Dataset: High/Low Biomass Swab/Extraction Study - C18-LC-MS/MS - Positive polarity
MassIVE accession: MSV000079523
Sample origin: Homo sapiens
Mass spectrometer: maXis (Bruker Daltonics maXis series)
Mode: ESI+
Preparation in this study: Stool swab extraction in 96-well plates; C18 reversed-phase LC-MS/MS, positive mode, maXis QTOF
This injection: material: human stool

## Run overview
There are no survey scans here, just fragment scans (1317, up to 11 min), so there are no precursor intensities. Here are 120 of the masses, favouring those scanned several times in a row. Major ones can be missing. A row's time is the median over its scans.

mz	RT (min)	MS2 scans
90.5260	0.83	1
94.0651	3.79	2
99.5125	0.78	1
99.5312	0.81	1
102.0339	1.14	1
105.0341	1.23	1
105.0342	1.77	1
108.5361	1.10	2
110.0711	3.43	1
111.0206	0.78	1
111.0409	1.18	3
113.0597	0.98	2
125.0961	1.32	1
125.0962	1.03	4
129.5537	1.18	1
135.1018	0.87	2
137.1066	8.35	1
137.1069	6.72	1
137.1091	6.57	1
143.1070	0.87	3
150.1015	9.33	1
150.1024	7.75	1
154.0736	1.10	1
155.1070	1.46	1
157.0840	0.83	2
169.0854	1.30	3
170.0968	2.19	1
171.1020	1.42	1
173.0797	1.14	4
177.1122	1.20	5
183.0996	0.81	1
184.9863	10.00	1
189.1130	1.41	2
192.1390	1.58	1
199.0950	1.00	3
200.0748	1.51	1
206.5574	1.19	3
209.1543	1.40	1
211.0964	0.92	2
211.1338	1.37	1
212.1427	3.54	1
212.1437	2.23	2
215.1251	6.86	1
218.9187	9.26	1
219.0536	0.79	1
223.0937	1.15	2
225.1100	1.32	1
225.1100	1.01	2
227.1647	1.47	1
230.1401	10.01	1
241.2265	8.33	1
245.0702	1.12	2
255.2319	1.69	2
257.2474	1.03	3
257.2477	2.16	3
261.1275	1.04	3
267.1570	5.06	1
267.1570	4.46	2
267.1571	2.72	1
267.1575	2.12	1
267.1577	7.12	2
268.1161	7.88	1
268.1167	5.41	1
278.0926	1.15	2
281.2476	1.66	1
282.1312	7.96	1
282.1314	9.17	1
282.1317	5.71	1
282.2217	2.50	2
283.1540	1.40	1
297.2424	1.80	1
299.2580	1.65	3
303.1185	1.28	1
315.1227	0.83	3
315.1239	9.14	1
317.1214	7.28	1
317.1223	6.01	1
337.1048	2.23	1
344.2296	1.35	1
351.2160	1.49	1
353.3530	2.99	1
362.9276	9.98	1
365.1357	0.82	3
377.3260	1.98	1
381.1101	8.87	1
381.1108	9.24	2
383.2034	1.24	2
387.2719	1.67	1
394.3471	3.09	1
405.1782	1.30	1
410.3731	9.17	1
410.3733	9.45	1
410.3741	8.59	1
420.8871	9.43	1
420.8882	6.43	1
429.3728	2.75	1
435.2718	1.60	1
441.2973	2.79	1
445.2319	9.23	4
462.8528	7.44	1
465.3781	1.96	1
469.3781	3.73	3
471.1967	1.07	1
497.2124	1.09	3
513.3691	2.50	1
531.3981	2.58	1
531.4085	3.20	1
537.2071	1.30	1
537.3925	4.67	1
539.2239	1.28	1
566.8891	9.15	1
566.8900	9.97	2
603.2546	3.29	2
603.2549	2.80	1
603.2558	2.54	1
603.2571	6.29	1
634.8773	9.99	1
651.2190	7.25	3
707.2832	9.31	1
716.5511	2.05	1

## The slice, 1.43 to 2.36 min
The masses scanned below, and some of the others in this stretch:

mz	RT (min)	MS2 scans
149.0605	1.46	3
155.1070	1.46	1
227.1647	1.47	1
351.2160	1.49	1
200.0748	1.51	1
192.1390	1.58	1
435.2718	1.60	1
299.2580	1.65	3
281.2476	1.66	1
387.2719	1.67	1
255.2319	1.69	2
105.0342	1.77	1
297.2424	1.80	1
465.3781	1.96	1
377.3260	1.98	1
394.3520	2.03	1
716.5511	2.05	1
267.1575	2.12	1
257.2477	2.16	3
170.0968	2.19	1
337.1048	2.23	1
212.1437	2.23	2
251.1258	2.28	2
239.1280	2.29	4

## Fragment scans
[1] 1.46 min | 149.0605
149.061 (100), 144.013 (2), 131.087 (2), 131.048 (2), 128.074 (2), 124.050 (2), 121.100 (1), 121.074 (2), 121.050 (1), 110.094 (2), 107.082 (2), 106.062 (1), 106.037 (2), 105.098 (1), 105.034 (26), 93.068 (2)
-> Assigned product ions: 131.048 C9H7O+, 105.034 C7H5O+. Ion C9H9O2+, likely [M+H]+ of C9H8O2; structure open.
Structure candidates for C9H8O2 [M+H]+, most likely first:
- Vinyl benzoate, C=COC(=O)c1ccccc1 0.09
- Cinnamic acid, O=C(O)C=Cc1ccccc1 0.07
- something else 0.84

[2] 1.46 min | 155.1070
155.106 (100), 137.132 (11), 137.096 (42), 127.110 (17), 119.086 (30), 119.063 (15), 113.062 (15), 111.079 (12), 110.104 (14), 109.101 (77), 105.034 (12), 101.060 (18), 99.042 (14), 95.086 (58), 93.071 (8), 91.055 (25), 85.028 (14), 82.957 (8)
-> Peaks explained: 109.101 C8H13+, 95.086 C7H11+. Composition C9H15O2+; not identified further.

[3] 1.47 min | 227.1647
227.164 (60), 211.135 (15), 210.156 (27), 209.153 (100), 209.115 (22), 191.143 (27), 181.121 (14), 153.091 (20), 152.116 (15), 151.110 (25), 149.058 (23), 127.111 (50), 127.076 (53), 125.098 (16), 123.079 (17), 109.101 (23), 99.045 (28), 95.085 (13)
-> Assigned ions: 209.153 C13H21O2+, 127.111 C8H15O+, 127.076 C7H11O2+, 99.045 C5H7O2+. Composition C13H23O3+; not identified further.

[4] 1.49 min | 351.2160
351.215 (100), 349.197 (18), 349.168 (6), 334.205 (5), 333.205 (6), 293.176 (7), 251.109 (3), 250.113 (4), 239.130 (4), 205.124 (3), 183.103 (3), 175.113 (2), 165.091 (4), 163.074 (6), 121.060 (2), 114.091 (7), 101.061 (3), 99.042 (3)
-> Mass differences fit H2O to 333.205. No formula scored well. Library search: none.

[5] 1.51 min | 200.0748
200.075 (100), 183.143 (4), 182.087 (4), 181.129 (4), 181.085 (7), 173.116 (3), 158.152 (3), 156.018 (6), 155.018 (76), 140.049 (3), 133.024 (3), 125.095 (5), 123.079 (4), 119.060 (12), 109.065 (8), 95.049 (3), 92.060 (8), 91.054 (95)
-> Fragment formulas: 155.018 C7H7O2S+, 91.054 C7H7+. Composition C9H14NO2S+; not identified further. Class: Benzene and substituted derivatives.

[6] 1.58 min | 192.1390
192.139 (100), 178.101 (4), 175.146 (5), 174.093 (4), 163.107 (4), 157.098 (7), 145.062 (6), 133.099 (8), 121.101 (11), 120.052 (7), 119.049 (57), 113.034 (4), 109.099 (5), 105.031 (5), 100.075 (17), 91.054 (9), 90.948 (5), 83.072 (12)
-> Assigned product ions: 121.101 C9H13+, 119.049 C8H7O+, 100.075 C5H10NO+. Ion C12H18NO+, likely [M+H]+ of C12H17NO; structure open. Class: Benzene and substituted derivatives.
Structure candidates for C12H17NO [M+H]+, most likely first:
- DEET, CCN(CC)C(=O)c1cccc(C)c1 0.32
- N,N-diethyl-2-methylbenzamide, CCN(CC)C(=O)c1ccccc1C 0.04
- something else 0.64

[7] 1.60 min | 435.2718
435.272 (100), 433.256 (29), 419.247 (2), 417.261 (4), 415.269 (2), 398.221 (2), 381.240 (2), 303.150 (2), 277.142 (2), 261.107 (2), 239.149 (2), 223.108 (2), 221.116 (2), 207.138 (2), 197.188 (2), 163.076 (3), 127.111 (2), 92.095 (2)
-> Mass differences fit H2O to 417.261. No formula scored well. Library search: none.

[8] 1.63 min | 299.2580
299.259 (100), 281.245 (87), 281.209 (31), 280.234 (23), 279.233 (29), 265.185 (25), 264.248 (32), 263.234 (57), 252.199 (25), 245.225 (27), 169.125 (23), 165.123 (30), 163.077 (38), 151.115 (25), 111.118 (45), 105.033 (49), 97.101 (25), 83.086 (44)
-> Mass differences fit 3 H2O to 245.225. Assigned ions: 245.225 C18H29+, 111.118 C8H15+, 97.101 C7H13+, 83.086 C6H11+. Composition C18H35O3+; not identified further.

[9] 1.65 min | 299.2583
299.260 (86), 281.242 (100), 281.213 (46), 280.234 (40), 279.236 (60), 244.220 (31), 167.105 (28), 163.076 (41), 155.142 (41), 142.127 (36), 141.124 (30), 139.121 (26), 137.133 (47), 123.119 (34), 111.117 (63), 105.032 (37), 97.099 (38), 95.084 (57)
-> Composition C18H35O3+; not identified further. Some main peaks are unassigned, so the spectrum may be mixed.

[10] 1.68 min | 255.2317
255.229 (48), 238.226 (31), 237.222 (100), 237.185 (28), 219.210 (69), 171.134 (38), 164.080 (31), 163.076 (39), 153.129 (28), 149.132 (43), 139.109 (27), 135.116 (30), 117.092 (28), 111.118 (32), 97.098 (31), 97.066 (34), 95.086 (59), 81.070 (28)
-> Assigned product ions: 237.222 C16H29O+, 219.210 C16H27+. Composition C16H31O2+; not identified further.
Structure candidates for C16H30O2 [M+H]+, most likely first:
- 5-hexadecanolide, CCCCCCCCCCCC1CCCC(=O)O1 0.23
- 7-decyloxepan-2-one, CCCCCCCCCCC1CCCCC(=O)O1 0.03
- something else 0.74

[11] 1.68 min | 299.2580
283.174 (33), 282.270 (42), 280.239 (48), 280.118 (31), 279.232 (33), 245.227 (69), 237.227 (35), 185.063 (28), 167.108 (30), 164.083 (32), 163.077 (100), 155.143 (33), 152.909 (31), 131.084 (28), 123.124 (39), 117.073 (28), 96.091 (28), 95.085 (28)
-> Mass differences fit 3 H2O to 245.227. Assigned ions: 245.227 C18H29+, 155.143 C10H19O+, 131.084 C10H11+. Ion formula probably C18H35O3+. Some main peaks are unassigned, so the spectrum may be mixed.

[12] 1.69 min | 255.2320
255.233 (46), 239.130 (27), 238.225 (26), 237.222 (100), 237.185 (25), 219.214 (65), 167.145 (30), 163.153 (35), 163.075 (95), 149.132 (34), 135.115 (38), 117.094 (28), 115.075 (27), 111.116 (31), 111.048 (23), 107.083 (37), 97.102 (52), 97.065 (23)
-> Mass differences fit H2O to 237.222. Assigned product ions: 237.222 C16H29O+, 111.116 C8H15+, 97.102 C7H13+. Composition C16H31O2+; not identified further.

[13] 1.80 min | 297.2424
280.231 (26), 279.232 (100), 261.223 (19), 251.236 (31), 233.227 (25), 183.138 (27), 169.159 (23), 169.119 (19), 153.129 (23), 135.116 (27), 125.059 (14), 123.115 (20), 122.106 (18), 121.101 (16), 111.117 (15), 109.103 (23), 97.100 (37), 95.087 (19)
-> Fragment formulas: 279.232 C18H31O2+, 97.100 C7H13+. Composition C18H33O3+; not identified further.

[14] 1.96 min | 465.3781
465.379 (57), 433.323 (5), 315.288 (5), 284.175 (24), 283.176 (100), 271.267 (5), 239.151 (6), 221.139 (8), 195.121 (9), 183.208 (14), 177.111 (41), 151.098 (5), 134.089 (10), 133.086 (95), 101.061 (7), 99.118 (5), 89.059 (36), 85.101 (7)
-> Peaks explained: 283.176 C12H27O7+, 239.151 C10H23O6+, 101.061 C5H9O2+, 85.101 C6H13+. Ion C25H53O7+, likely [M+H]+ of C25H52O7; structure open.
Structure candidates for C25H52O7 [M+H]+, most likely first:
- CCCCCCCCCCCCCOCCOCCOCCOCCOCCOCCO 0.34
- CC(C)CCCCCCCCCCOCCOCCOCCOCCOCCOCCO 0.13
- something else 0.53

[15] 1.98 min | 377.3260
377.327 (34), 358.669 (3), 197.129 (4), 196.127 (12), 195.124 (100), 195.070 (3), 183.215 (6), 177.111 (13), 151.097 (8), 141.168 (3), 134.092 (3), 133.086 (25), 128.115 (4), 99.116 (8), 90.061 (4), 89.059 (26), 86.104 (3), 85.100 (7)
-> Ion C21H45O5+, likely [M+H]+ of C21H44O5; structure open. Class: Organooxygen compounds.
Structure candidates for C21H44O5 [M+H]+, most likely first:
- 2-[2-[2-(2-tridecoxyethoxy)ethoxy]ethoxy]ethanol, CCCCCCCCCCCCCOCCOCCOCCOCCO 0.43
- 2-[2-[2-[2-(11-methyldodecoxy)ethoxy]ethoxy]ethoxy]ethanol, CC(C)CCCCCCCCCCOCCOCCOCCOCCO 0.05
- something else 0.52

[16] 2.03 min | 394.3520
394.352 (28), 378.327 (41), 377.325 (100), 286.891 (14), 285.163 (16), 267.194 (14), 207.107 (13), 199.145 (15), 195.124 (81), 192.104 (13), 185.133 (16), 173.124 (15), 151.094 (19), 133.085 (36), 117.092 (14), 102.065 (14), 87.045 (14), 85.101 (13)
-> Elutes with scan 15, and together they fit one molecule, C21H44O5, as [M+H]+ there and [M+NH4]+ here. The ion is then C21H48NO5+.

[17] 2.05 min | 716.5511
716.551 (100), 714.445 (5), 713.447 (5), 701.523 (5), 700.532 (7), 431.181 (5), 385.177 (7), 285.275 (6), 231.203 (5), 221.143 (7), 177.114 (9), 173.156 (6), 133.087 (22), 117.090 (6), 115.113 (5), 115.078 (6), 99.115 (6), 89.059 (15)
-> Peaks explained: 177.114 C8H17O4+, 133.087 C6H13O3+, 117.090 C6H13O2+, 115.113 C7H15O+, 99.115 C7H15+, 89.059 C4H9O2+. Ion formula probably C36H78NO12+.

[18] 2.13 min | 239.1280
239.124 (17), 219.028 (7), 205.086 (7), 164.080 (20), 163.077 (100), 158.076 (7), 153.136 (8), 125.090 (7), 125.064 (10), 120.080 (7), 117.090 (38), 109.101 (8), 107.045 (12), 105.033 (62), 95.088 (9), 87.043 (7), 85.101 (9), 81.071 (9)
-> Fragments: 163.077 C10H11O2+, 117.090 C6H13O2+, 105.033 C7H5O+, 81.071 C6H9+. Ion C13H19O4+, likely [M+H]+ of C13H18O4; structure open. Class: Benzene and substituted derivatives.
Structure candidates for C13H18O4 [M+H]+, most likely first:
- 1-(2-hydroxypropoxy)propan-2-yl benzoate, CC(O)COCC(C)OC(=O)c1ccccc1 0.38
- 1-(1-hydroxypropan-2-yloxy)propan-2-yl benzoate, CC(CO)OCC(C)OC(=O)c1ccccc1 0.09
- something else 0.53

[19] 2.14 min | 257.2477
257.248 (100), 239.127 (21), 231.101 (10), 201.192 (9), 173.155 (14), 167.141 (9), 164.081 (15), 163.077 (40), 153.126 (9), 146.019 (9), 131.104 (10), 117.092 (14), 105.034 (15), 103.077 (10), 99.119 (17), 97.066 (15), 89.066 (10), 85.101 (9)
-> Assigned product ions: 173.155 C10H21O2+, 117.092 C6H13O2+, 97.066 C6H9O+. Ion formula probably C16H33O2+.

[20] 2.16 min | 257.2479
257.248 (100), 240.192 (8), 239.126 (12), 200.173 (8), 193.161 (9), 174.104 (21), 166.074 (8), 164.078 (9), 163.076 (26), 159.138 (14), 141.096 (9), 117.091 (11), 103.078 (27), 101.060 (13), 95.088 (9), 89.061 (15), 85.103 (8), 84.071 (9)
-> Peaks explained: 159.138 C9H19O2+, 101.060 C5H9O2+. Ion formula probably C16H33O2+.

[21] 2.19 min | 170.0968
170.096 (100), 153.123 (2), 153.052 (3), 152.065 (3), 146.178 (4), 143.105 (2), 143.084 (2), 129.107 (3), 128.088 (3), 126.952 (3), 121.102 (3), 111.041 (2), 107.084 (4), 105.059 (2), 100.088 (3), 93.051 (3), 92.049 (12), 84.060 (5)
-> Mass differences fit C6H6 to 92.049. Ion formula probably C12H12N+. May be an in-source fragment.

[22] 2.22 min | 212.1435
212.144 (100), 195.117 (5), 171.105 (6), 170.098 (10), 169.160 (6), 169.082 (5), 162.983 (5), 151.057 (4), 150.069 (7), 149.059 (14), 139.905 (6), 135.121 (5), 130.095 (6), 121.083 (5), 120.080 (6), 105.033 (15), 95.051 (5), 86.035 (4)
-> Mass differences fit NH3 to 195.117. Fragments: 170.098 C12H12N+, 120.080 C8H10N+. Ion formula probably C15H18N+.

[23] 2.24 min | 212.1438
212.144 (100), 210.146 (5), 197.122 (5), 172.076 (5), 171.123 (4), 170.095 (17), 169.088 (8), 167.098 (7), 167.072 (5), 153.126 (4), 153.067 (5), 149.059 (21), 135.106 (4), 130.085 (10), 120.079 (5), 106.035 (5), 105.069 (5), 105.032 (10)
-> Ion formula probably C15H18N+.

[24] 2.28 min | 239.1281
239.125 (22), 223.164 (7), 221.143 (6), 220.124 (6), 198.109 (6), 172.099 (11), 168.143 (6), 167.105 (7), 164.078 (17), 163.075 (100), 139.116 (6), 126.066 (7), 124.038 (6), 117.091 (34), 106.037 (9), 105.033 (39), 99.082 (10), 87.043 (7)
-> Ion C13H19O4+, likely [M+H]+ of C13H18O4; structure open. This scan alone may not settle the call.
Structure candidates for C13H18O4 [M+H]+, most likely first:
- 1-(2-hydroxypropoxy)propan-2-yl benzoate, CC(O)COCC(C)OC(=O)c1ccccc1 0.28
- 1-(1-hydroxypropan-2-yloxy)propan-2-yl benzoate, CC(CO)OCC(C)OC(=O)c1ccccc1 0.07
- something else 0.65

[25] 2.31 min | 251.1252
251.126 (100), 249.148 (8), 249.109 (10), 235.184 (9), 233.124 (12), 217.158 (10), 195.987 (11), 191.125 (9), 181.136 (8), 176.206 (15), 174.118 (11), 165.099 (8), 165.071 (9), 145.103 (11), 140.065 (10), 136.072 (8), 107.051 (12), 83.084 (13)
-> Ion formula probably C12H20NaO4+. This ion alone may not settle the call.

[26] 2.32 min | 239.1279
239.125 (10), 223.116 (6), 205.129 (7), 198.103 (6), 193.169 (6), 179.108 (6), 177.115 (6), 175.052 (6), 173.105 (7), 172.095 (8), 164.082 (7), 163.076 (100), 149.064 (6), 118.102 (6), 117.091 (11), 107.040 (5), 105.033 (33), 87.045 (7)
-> Ion C13H19O4+, likely [M+H]+ of C13H18O4; structure open. This scan alone may not settle the call.
Structure candidates for C13H18O4 [M+H]+, most likely first:
- 1-(2-hydroxypropoxy)propan-2-yl benzoate, CC(O)COCC(C)OC(=O)c1ccccc1 0.28
- 1-(1-hydroxypropan-2-yloxy)propan-2-yl benzoate, CC(CO)OCC(C)OC(=O)c1ccccc1 0.07
- something else 0.65

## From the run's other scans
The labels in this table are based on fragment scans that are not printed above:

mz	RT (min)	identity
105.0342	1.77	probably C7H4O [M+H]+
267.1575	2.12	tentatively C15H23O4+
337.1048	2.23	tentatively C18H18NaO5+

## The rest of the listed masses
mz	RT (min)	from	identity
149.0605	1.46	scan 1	probably C9H8O2 [M+H]+
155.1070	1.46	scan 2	C9H15O2+
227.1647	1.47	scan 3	C13H23O3+
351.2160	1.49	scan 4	unknown
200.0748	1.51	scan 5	C9H14NO2S+
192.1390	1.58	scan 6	probably C12H17NO [M+H]+
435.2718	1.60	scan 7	unknown
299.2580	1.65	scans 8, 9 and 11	probably C18H35O3+
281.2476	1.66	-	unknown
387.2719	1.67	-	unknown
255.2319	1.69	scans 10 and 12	C16H31O2+
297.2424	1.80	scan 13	C18H33O3+
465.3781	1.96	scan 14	probably C25H52O7 [M+H]+
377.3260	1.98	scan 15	probably C21H44O5 [M+H]+
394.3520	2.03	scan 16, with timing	probably [M+NH4]+ of the molecule that gives 377.3260 (C21H44O5)
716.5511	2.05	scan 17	tentatively C36H78NO12+
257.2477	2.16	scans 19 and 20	tentatively C16H33O2+
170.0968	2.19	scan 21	tentatively C12H12N+
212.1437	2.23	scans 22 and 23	tentatively C15H18N+
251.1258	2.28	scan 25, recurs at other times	tentatively C12H20NaO4+ (perhaps background, or a peak's tail)
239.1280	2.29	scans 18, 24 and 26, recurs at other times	probably C13H18O4 [M+H]+ (perhaps background, or a peak's tail)

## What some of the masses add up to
- At 1.98 min, 2 masses probably come from one molecule, C21H44O5: 377.3260 [M+H]+ and 394.3520 [M+NH4]+.